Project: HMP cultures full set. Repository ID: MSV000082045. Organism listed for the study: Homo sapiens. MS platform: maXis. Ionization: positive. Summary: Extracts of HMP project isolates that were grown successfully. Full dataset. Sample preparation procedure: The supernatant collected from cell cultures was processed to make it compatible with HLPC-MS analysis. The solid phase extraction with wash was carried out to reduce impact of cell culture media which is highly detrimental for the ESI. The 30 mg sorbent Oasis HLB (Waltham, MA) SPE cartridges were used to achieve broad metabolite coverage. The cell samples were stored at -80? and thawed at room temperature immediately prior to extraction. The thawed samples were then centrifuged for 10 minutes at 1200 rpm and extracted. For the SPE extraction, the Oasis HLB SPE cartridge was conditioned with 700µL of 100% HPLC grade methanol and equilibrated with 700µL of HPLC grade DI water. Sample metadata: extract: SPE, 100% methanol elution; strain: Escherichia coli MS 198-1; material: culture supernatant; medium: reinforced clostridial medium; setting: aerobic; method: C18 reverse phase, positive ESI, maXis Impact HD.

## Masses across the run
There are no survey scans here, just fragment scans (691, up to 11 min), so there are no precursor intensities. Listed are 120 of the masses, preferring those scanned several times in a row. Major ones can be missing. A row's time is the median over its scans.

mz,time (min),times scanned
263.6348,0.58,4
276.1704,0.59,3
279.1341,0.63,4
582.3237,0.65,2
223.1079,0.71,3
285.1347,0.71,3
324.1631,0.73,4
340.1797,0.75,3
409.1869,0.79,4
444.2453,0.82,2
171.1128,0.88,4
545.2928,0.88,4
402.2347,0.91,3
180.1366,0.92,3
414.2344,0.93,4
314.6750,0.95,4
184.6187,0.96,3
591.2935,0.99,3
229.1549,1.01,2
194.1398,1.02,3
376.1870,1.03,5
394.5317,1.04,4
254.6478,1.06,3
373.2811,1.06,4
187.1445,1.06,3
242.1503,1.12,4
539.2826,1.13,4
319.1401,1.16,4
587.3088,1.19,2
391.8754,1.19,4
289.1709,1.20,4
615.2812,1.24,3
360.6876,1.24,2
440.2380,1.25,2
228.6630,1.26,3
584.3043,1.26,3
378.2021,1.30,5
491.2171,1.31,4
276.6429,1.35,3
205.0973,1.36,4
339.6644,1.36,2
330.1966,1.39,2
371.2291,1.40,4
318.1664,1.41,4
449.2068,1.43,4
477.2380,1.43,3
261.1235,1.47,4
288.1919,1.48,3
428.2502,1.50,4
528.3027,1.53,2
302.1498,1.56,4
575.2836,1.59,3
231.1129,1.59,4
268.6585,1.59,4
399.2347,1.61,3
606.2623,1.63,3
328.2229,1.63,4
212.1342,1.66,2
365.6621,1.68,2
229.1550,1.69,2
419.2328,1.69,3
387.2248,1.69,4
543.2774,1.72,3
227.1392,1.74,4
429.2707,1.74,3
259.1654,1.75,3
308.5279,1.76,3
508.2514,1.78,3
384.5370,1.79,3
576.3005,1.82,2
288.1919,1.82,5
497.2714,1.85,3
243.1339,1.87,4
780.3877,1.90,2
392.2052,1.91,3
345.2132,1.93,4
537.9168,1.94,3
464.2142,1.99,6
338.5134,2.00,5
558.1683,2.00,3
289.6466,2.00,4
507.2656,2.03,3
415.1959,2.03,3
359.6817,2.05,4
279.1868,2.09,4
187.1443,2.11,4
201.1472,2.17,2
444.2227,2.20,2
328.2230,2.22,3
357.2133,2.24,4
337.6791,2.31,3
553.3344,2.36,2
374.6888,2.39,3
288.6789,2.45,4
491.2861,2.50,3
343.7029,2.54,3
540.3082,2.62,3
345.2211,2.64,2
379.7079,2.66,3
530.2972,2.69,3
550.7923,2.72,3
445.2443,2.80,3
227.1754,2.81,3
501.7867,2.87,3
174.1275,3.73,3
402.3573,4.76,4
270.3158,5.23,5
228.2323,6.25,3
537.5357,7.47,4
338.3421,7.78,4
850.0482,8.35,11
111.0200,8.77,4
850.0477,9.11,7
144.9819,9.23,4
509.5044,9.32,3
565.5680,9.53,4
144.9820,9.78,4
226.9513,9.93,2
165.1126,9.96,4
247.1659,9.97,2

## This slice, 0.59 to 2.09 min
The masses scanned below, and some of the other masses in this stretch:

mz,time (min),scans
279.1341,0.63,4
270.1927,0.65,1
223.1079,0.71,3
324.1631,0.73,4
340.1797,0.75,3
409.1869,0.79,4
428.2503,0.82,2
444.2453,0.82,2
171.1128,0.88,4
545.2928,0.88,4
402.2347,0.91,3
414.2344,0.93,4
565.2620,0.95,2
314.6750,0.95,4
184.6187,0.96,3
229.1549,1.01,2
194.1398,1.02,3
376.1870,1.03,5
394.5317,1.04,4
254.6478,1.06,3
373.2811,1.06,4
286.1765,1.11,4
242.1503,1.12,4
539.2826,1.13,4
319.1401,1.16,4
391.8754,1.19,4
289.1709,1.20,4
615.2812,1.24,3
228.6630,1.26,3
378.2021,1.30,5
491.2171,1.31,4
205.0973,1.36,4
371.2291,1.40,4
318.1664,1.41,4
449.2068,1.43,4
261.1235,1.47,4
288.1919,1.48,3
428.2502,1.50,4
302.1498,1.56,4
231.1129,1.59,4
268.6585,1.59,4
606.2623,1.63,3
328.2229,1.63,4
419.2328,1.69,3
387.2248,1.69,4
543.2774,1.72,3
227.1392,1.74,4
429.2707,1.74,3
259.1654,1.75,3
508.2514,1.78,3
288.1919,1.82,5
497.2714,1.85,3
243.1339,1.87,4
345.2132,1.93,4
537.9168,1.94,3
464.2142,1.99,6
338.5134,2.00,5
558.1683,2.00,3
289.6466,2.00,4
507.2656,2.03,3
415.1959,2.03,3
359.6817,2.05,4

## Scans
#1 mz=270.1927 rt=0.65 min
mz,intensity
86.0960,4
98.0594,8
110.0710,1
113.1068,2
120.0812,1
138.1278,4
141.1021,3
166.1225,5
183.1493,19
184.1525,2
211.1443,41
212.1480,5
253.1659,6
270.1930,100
Ion C12H24N5O2+, likely [M+H]+ of C12H23N5O2; structure open. Confidence 0.97.
Structure candidates for C12H23N5O2 [M+H]+, most likely first:
  cyclo(L-Leu-Arg), CC(C)CC1NC(=O)C(CCCNC(=N)N)NC1=O: 44%
  CCC(C)C1NC(=O)C(CCCNC(=N)N)NC1=O (in silico): 7%
  something else: 49%
Fragment ions:
  86.0960 C5H12N+ (loss of C7H12N4O2)
  98.0594 C5H8NO+ (loss of C7H16N4O)
  113.1068 C6H13N2+ (loss of C6H11N3O2)
  138.1278 C9H16N+ (loss of C3H8N4O2)
  141.1021 C7H13N2O+ (loss of C5H11N3O)
  166.1225 C10H16NO+ (loss of C2H8N4O)
  183.1493 C10H19N2O+ (loss of C2H5N3O)
  211.1443 C11H19N2O2+ (loss of CH5N3)
  253.1659 C12H21N4O2+ (loss of NH3)
  270.1930 precursor

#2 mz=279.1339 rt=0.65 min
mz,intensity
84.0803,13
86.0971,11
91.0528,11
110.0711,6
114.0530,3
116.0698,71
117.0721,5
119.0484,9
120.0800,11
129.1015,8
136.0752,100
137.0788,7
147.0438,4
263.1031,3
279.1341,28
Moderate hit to tyrosyl-proline, NC(Cc1ccc(O)cc1)C(=O)N1CCCC1C(=O)O; C14H18N2O4 as [M+H]+. The formula is firmer than the structure.
Fragment ions:
  84.0803 C5H10N+ (loss of C9H9NO4)
  86.0971 C5H12N+ (loss of C9H7NO4)
  91.0528 C7H7+ (loss of C7H12N2O4)
  116.0698 C5H10NO2+ (loss of C9H9NO2)
  119.0484 C8H7O+ (loss of C6H12N2O3)
  136.0752 C8H10NO+ (loss of C6H9NO3)
  147.0438 C9H7O2+ (loss of C5H12N2O2)
  279.1341 precursor

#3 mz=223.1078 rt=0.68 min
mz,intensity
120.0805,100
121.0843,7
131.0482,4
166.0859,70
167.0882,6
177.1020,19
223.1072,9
Putatively Glycyl-L-phenylalanine (C11H14N2O3, [M+H]+): NCC(=O)NC(Cc1ccccc1)C(=O)O. Belongs to Organic acids and derivatives > Carboxylic acids and derivatives.
Fragment ions:
  131.0482 C9H7O+ (loss of C2H8N2O2)
  166.0859 C9H12NO2+ from *NC(Cc1ccccc1)C(=O)O
  177.1020 C10H13N2O+ (loss of CH2O2)
  223.1072 precursor

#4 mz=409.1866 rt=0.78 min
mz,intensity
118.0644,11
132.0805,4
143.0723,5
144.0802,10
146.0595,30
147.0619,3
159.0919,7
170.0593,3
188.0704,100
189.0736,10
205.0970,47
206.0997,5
Composition C22H25N4O4+; not identified further. Confidence 0.99.
Fragment ions:
  118.0644 C8H8N+
  132.0805 C9H10N+
  144.0802 C10H10N+
  146.0595 C9H8NO+
  159.0919 C10H11N2+
  188.0704 C11H10NO2+
  205.0970 C11H13N2O2+

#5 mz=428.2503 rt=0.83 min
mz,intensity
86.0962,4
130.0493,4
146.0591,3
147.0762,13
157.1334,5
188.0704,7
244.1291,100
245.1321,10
Ion C19H34N5O6+, likely [M+H]+ of C19H33N5O6; structure open. Confidence 0.96. Likely class: Polypeptides.
Structure candidates for C19H33N5O6 [M+H]+, most likely first:
  CC(C)CC(NC(=O)C(C)N)C(=O)N1CCCC1C(=O)NC(CCC(N)=O)C(=O)O (in silico): 13%
  CCC(C)C(NC(=O)C(C)N)C(=O)N1CCCC1C(=O)NC(CCC(N)=O)C(=O)O (in silico): 8%
  something else: 79%
Fragment ions:
  86.0962 C5H12N+
  130.0493 C5H8NO3+
  147.0762 C5H11N2O3+
  157.1334 C8H17N2O+
  188.0704 C11H10NO2+
  244.1291 C10H18N3O4+ (loss of C9H16N2O2)

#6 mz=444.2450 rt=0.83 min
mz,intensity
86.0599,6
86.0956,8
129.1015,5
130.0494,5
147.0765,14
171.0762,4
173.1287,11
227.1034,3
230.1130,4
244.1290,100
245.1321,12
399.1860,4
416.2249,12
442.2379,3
Ion C19H34N5O7+, likely [M+H]+ of C19H33N5O7; structure open. Confidence 0.94.
Structure candidates for C19H33N5O7 [M+H]+, most likely first:
  CCC(C)C(NC(=O)C(N)CO)C(=O)N1CCCC1C(=O)NC(CCC(N)=O)C(=O)O (in silico): 13%
  CC(C)CC(NC(=O)C(N)CO)C(=O)N1CCCC1C(=O)NC(CCC(N)=O)C(=O)O (in silico): 6%
  something else: 81%
Fragment ions:
  86.0599 C4H8NO+
  86.0956 C5H12N+
  130.0494 C5H8NO3+
  147.0765 C5H11N2O3+
  171.0762 C7H11N2O3+
  173.1287 C8H17N2O2+
  244.1290 C10H18N3O4+
  416.2249 C18H32N4O7+•

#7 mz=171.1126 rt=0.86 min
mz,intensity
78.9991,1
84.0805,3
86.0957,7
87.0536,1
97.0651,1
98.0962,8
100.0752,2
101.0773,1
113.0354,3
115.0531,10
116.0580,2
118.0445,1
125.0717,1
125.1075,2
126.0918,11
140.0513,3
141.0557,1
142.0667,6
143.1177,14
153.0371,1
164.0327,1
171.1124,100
Ion C8H15N2O2+, likely [M+H]+ of C8H14N2O2; structure open. Confidence 0.92. Likely class: Carboxylic acids and derivatives.
Structure candidates for C8H14N2O2 [M+H]+, most likely first:
  3-(2-methylpropyl)piperazine-2,5-dione, CC(C)CC1NC(=O)CNC1=O: 27%
  CCC(C)C1NC(=O)CNC1=O: 10%
  2-methyl-5-propan-2-yl-2,5-dihydropyrazine-3,6-diol, CC1N=C(O)C(C(C)C)N=C1O: 7%
  something else: 56%
Fragment ions:
  84.0805 C5H10N+ (loss of C3H5NO2)
  86.0957 C5H12N+ (loss of C3H3NO2)
  97.0651 C6H9O+ (loss of C2H6N2O)
  98.0962 C6H12N+ (loss of C2H3NO2)
  100.0752 C5H10NO+ (loss of C3H5NO)
  113.0354 C4H5N2O2+ (loss of C4H10)
  125.0717 C6H9N2O+ (loss of C2H6O)
  125.1075 C7H13N2+ (loss of CH2O2)
  126.0918 C7H12NO+ (loss of CH3NO)
  143.1177 C7H15N2O+ (loss of CO)
  171.1124 precursor

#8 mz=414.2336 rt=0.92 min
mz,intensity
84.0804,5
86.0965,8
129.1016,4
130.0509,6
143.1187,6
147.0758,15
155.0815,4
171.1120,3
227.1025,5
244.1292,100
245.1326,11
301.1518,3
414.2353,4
Ion C18H32N5O6+, likely [M+H]+ of C18H31N5O6; structure open. Confidence 0.95. Likely class: Polypeptides.
Structure candidates for C18H31N5O6 [M+H]+, most likely first:
  CCC(C)C(NC(=O)CN)C(=O)N1CCCC1C(=O)NC(CCC(N)=O)C(=O)O (in silico): 11%
  CC(C)CC(NC(=O)CN)C(=O)N1CCCC1C(=O)NC(CCC(N)=O)C(=O)O (in silico): 5%
  something else: 84%
Fragment ions:
  84.0804 C5H10N+
  86.0965 C5H12N+
  143.1187 C7H15N2O+
  147.0758 C5H11N2O3+
  227.1025 C10H15N2O4+ (loss of C8H17N3O2)
  244.1292 C10H18N3O4+ (loss of C8H14N2O2)
  414.2353 precursor

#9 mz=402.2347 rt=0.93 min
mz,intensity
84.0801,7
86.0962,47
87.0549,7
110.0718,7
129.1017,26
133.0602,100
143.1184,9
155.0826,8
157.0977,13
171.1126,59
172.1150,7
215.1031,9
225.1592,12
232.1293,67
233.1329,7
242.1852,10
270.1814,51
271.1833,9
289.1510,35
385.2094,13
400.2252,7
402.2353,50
Ion C17H32N5O6+, likely [M+H]+ of C17H31N5O6; structure open. Confidence 0.98. Likely class: Polypeptides.
Structure candidates for C17H31N5O6 [M+H]+, most likely first:
  CCC(C)C(N)C(=O)NCC(=O)NC(C(=O)NC(CC(N)=O)C(=O)O)C(C)C (in silico): 7%
  CC(C)CC(N)C(=O)NCC(=O)NC(C(=O)NC(CC(N)=O)C(=O)O)C(C)C (in silico): 5%
  something else: 88%
Fragment ions:
  84.0801 C5H10N+
  86.0962 C5H12N+
  87.0549 C3H7N2O+
  110.0718 C5H8N3+
  133.0602 C4H9N2O3+
  143.1184 C7H15N2O+
  157.0977 C7H13N2O2+
  171.1126 C8H15N2O2+
  215.1031 C9H15N2O4+ (loss of C8H17N3O2)
  225.1592 C12H21N2O2+ (loss of C5H11N3O4)
  232.1293 C9H18N3O4+ (loss of C8H14N2O2)
  242.1852 C12H24N3O2+ (loss of C5H8N2O4)
  270.1814 C13H24N3O3+ (loss of C4H8N2O3)
  289.1510 C11H21N4O5+ (loss of C6H11NO)
  385.2094 C17H29N4O6+ (loss of NH3)
  402.2353 precursor

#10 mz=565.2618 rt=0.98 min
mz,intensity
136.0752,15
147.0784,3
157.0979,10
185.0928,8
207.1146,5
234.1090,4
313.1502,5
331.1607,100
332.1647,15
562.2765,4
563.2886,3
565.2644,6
Ion C25H37N6O9+, likely [M+H]+ of C25H36N6O9; structure open. Confidence 0.97. Likely class: Polypeptides.
Structure candidates for C25H36N6O9 [M+H]+, most likely first:
  CC(N)C(=O)NC(Cc1ccc(O)cc1)C(=O)N1CCCC1C(=O)NC(CO)C(=O)NCC(=O)NC(C)C(=O)O (in silico): 10%
  CC(NC(=O)CNC(=O)C(CO)NC(=O)C1CCCN1C(=O)C(C)NC(=O)C(N)Cc1ccc(O)cc1)C(=O)O (in silico): 3%
  something else: 87%
Fragment ions:
  136.0752 C8H10NO+
  157.0979 C7H13N2O2+
  185.0928 C8H13N2O3+
  331.1607 C13H23N4O6+
  565.2644 precursor

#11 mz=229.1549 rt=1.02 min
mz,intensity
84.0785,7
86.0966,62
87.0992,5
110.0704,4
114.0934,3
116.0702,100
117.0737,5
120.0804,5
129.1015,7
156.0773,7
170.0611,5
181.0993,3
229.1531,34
Ion C11H21N2O3+, likely [M+H]+ of C11H20N2O3; structure open. Confidence 0.96. Likely class: Carboxylic acids and derivatives.
Structure candidates for C11H20N2O3 [M+H]+, most likely first:
  H-Ile-Pro-OH, CCC(C)C(N)C(=O)N1CCCC1C(=O)O: 18%
  Leucylproline, CC(C)CC(N)C(=O)N1CCCC1C(=O)O: 14%
  something else: 68%
Fragment ions:
  86.0966 C5H12N+ (loss of C6H9NO3)
  116.0702 C5H10NO2+ (loss of C6H11NO)
  229.1531 precursor

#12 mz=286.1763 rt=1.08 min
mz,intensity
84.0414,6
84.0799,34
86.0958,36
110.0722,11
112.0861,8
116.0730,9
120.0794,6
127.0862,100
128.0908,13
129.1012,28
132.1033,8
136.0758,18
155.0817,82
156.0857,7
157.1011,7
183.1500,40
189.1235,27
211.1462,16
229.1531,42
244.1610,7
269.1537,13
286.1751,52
Ion C13H24N3O4+, likely [M+H]+ of C13H23N3O4; structure open. Confidence 0.96. Likely class: Polypeptides.
Structure candidates for C13H23N3O4 [M+H]+, most likely first:
  Gly-Pro-Leu, CC(C)CC(NC(=O)C1CCCN1C(=O)CN)C(=O)O: 23%
  Gly-Pro-Ile, CCC(C)C(NC(=O)C1CCCN1C(=O)CN)C(=O)O: 22%
  something else: 55%
Fragment ions:
  84.0799 C5H10N+
  86.0958 C5H12N+
  112.0861 C5H10N3+ (loss of C8H14O4)
  127.0862 C6H11N2O+ (loss of C7H13NO3)
  136.0758 C8H10NO+ (loss of C5H14N2O3)
  155.0817 C7H11N2O2+ (loss of C6H13NO2)
  157.1011 C12H13+
  183.1500 C10H19N2O+ (loss of C3H5NO3)
  189.1235 C8H17N2O3+ (loss of C5H7NO)
  229.1531 C11H21N2O3+ (loss of C2H3NO)
  286.1751 precursor

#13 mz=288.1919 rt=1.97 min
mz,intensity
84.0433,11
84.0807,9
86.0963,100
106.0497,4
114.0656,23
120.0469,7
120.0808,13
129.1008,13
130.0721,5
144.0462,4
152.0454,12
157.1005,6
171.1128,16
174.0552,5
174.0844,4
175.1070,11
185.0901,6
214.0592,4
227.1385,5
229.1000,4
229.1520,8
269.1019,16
Tentative composition C13H26N3O4+. Confidence 0.60.
Structure candidates for C13H25N3O4 [M+H]+, most likely first:
  Leu-Gly-Val, CC(C)CC(N)C(=O)NCC(=O)NC(C(=O)O)C(C)C: 18%
  Ile-Gly-Val, CCC(C)C(N)C(=O)NCC(=O)NC(C(=O)O)C(C)C: 12%
  Gly-Ile-Val, CCC(C)C(NC(=O)CN)C(=O)NC(C(=O)O)C(C)C: 7%
  Gly-Leu-Val, CC(C)CC(NC(=O)CN)C(=O)NC(C(=O)O)C(C)C: 5%
  something else: 58%
Fragment ions:
  84.0433 C4H6NO+
  84.0807 C5H10N+
  86.0963 C5H12N+
  114.0656 C4H8N3O+ (loss of C9H18O3)
  152.0454 C6H6N3O2+
  157.1005 C12H13+
  171.1128 C8H15N2O2+ (loss of C5H11NO2)
  175.1070 C7H15N2O3+ (loss of C6H11NO)
  227.1385 C11H19N2O3+ (loss of C2H7NO)

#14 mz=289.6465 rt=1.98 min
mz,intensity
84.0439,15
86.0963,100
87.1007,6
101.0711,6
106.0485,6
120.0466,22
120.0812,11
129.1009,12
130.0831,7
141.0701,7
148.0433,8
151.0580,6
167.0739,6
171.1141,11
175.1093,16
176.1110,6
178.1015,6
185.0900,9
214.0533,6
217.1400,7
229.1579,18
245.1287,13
Fragments with one fitting formula: 86.0963 C5H12N+, 84.0439 C4H6NO+. No confident formula. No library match.

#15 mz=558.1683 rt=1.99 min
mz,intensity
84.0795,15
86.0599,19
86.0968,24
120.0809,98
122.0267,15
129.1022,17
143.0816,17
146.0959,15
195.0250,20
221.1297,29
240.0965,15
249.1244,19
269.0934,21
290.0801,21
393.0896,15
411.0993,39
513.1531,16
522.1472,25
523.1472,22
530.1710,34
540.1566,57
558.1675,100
Ion C22H32N5O8S2+, likely [M+H]+ of C22H31N5O8S2; structure open. Confidence 0.81.
Fragment ions:
  84.0795 C5H10N+
  86.0599 C4H8NO+
  86.0968 C5H12N+
  122.0267 C3H8NO2S+
  143.0816 C6H11N2O2+
  146.0959 C10H12N+
  240.0965 C10H14N3O4+
  522.1472 C22H28N5O6S2+ (loss of 2 H2O)
  530.1710 C21H32N5O7S2+ (loss of CO)
  540.1566 C22H30N5O7S2+ (loss of H2O)
  558.1675 precursor

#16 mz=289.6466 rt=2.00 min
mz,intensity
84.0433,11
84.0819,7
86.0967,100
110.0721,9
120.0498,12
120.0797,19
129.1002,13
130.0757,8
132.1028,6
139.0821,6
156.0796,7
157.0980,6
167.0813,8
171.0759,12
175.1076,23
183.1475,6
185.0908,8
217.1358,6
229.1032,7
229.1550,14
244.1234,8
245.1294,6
Fragments with one fitting formula: 86.0967 C5H12N+. No confident formula. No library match.

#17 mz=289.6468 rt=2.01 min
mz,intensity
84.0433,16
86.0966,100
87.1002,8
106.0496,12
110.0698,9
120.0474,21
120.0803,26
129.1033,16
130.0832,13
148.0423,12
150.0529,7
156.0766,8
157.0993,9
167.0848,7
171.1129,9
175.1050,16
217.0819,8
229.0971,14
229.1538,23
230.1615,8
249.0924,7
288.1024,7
Fragments with one fitting formula: 86.0966 C5H12N+. No confident formula. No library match.

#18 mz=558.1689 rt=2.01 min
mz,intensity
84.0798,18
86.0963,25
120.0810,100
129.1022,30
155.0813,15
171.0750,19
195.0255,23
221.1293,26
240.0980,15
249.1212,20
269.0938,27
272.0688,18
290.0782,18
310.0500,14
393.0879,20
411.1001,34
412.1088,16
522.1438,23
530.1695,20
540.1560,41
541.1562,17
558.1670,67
Ion C22H32N5O8S2+, likely [M+H]+ of C22H31N5O8S2; structure open. Confidence 0.82.
Fragment ions:
  84.0798 C5H10N+
  86.0963 C5H12N+
  155.0813 C7H11N2O2+
  171.0750 C7H11N2O3+
  221.1293 C12H17N2O2+
  240.0980 C10H14N3O4+
  522.1438 C22H28N5O6S2+ (loss of 2 H2O)
  530.1695 C21H32N5O7S2+ (loss of CO)
  540.1560 C22H30N5O7S2+ (loss of H2O)
  558.1670 precursor

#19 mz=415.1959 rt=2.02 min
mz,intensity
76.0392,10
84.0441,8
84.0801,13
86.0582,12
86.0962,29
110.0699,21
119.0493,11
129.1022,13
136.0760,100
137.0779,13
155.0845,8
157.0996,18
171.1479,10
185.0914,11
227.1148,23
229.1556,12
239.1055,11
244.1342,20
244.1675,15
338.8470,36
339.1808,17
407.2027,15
Tentative composition C21H27N4O5+. A better scan would help confirm this. Confidence 0.63.
Fragment ions:
  76.0392 C2H6NO2+
  84.0441 C4H6NO+
  84.0801 C5H10N+
  86.0962 C5H12N+
  110.0699 C5H8N3+
  119.0493 C8H7O+
  136.0760 C8H10NO+
  155.0845 C12H11+
  157.0996 C12H13+
  171.1479 C9H19N2O+
  185.0914 C8H13N2O3+
  229.1556 C11H21N2O3+ (loss of C10H6N2O2)
  239.1055 C16H15O2+ (loss of C5H12N4O3)
  244.1342 C15H18NO2+ (loss of C6H9N3O3)
  339.1808 C19H23N4O2+ (loss of C2H4O3)

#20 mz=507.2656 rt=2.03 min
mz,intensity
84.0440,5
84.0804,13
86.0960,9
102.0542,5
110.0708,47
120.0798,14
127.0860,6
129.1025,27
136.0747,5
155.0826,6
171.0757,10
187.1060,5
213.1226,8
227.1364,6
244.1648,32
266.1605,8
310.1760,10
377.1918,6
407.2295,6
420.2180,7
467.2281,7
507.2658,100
Fragments with one fitting formula: 102.0542 C4H8NO2+, 86.0960 C5H12N+, 84.0804 C5H10N+, 84.0440 C4H6NO+. No confident formula. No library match.

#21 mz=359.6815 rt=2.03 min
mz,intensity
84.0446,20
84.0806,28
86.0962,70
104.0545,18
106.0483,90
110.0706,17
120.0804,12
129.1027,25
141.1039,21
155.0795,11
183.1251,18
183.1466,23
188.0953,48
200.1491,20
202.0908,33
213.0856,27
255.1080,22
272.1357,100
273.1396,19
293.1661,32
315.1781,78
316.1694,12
Fragments with one fitting formula: 86.0962 C5H12N+, 84.0806 C5H10N+, 84.0446 C4H6NO+. No confident formula. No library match.

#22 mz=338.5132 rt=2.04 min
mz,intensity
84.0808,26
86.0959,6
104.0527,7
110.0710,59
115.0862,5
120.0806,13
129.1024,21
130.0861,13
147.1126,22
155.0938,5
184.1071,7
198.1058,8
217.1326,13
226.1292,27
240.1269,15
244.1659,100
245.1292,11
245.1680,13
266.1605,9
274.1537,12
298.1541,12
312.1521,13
Fragments with one fitting formula: 115.0862 C5H11N2O+, 86.0959 C5H12N+, 84.0808 C5H10N+. No confident formula. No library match.

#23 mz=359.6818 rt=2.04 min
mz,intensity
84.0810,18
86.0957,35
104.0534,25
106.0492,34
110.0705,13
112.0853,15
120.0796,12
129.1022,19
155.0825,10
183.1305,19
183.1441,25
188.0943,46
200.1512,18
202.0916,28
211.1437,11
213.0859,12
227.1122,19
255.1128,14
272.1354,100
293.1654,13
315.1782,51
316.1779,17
Fragments with one fitting formula: 106.0492 C3H8NO3+, 86.0957 C5H12N+, 84.0810 C5H10N+. No confident formula. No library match.

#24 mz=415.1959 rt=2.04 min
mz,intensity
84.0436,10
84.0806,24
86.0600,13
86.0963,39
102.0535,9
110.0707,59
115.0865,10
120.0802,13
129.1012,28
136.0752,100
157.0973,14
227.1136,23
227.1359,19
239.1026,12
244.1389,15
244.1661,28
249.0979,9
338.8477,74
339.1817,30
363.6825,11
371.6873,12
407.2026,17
Tentative composition C21H27N4O5+. A better scan would help confirm this. Confidence 0.64.
Fragment ions:
  84.0436 C4H6NO+
  84.0806 C5H10N+
  86.0600 C4H8NO+
  86.0963 C5H12N+
  110.0707 C5H8N3+
  115.0865 C5H11N2O+
  136.0752 C8H10NO+
  157.0973 C7H13N2O2+
  227.1136 C9H15N4O3+ (loss of C12H12O2)
  227.1359 C6H19N4O5+ (loss of C15H8)
  239.1026 C11H15N2O4+ (loss of C10H12N2O)
  244.1661 C11H22N3O3+ (loss of C10H5NO2)
  249.0979 C11H13N4O3+ (loss of C10H14O2)
  339.1817 C19H23N4O2+ (loss of C2H4O3)

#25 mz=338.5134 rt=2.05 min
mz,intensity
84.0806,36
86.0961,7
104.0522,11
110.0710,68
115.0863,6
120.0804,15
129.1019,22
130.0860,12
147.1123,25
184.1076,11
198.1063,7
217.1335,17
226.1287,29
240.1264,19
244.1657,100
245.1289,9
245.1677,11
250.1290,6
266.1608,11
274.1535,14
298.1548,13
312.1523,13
Fragments with one fitting formula: 115.0863 C5H11N2O+, 86.0961 C5H12N+, 84.0806 C5H10N+. No confident formula. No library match.

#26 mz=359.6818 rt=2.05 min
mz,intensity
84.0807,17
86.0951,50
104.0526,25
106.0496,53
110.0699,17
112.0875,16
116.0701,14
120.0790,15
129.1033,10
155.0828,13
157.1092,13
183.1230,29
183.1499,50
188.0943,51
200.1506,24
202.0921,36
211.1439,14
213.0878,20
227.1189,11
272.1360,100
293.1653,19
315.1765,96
Fragments with one fitting formula: 116.0701 C5H10NO2+, 106.0496 C3H8NO3+, 86.0951 C5H12N+, 84.0807 C5H10N+. No confident formula. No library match.

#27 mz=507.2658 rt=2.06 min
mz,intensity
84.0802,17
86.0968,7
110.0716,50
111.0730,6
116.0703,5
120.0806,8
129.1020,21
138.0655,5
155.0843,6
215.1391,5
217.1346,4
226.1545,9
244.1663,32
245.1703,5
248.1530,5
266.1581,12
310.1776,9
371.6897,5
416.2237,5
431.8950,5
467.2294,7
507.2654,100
Fragments with one fitting formula: 116.0703 C5H10NO2+, 86.0968 C5H12N+, 84.0802 C5H10N+. No confident formula. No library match.

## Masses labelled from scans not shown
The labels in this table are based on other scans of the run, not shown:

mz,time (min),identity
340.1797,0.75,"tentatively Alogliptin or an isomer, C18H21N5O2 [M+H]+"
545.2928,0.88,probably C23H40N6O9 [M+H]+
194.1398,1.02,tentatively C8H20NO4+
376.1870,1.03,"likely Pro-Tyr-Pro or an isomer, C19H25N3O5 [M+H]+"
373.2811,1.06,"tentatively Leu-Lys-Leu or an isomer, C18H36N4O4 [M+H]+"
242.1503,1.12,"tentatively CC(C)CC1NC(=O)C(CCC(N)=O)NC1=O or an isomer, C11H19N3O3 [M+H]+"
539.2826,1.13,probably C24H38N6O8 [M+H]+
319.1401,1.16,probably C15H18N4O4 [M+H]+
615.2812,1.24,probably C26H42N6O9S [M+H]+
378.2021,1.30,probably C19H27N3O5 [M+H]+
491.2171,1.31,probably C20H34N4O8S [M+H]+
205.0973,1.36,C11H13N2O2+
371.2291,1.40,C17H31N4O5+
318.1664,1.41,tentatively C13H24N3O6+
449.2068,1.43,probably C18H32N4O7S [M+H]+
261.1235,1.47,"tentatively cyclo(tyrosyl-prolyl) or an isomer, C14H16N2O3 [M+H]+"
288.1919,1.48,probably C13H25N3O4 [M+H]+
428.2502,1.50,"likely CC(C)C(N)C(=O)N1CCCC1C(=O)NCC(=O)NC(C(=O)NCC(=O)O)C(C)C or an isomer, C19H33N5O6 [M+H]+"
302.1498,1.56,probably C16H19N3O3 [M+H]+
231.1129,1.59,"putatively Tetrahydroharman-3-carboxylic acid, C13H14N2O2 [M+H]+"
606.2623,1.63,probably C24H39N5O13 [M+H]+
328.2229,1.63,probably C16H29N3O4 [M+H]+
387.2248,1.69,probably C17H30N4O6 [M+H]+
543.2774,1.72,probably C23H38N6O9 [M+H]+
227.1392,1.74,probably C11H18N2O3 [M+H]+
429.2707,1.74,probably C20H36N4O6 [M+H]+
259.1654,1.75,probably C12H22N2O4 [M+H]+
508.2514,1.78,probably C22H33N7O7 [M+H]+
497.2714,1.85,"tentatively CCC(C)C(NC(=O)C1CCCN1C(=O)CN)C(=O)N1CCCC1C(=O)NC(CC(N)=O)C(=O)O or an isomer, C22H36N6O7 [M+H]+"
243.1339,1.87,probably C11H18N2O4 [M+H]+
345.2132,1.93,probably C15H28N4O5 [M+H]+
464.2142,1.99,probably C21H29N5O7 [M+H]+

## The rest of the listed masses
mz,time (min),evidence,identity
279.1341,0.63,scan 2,"tentatively tyrosyl-proline or an isomer, C14H18N2O4 [M+H]+"
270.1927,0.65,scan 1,probably C12H23N5O2 [M+H]+
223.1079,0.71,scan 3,"putatively Glycyl-L-phenylalanine, C11H14N2O3 [M+H]+"
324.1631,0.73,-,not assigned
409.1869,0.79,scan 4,C22H25N4O4+
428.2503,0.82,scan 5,probably C19H33N5O6 [M+H]+
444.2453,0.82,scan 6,probably C19H33N5O7 [M+H]+
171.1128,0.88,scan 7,probably C8H14N2O2 [M+H]+
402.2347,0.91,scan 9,probably C17H31N5O6 [M+H]+
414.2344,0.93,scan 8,probably C18H31N5O6 [M+H]+
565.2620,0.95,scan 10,probably C25H36N6O9 [M+H]+
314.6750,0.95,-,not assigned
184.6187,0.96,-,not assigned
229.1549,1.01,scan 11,probably C11H20N2O3 [M+H]+
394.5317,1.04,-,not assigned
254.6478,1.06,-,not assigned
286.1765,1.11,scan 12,probably C13H23N3O4 [M+H]+
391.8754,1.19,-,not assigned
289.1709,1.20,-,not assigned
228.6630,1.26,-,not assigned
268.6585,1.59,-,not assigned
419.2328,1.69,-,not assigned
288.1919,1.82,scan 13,tentatively C13H26N3O4+
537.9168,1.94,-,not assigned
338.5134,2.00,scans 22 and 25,not assigned
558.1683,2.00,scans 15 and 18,probably C22H31N5O8S2 [M+H]+
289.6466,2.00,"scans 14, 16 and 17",not assigned
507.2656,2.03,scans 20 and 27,not assigned
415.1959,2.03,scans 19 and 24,tentatively C21H27N4O5+
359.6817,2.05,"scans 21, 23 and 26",not assigned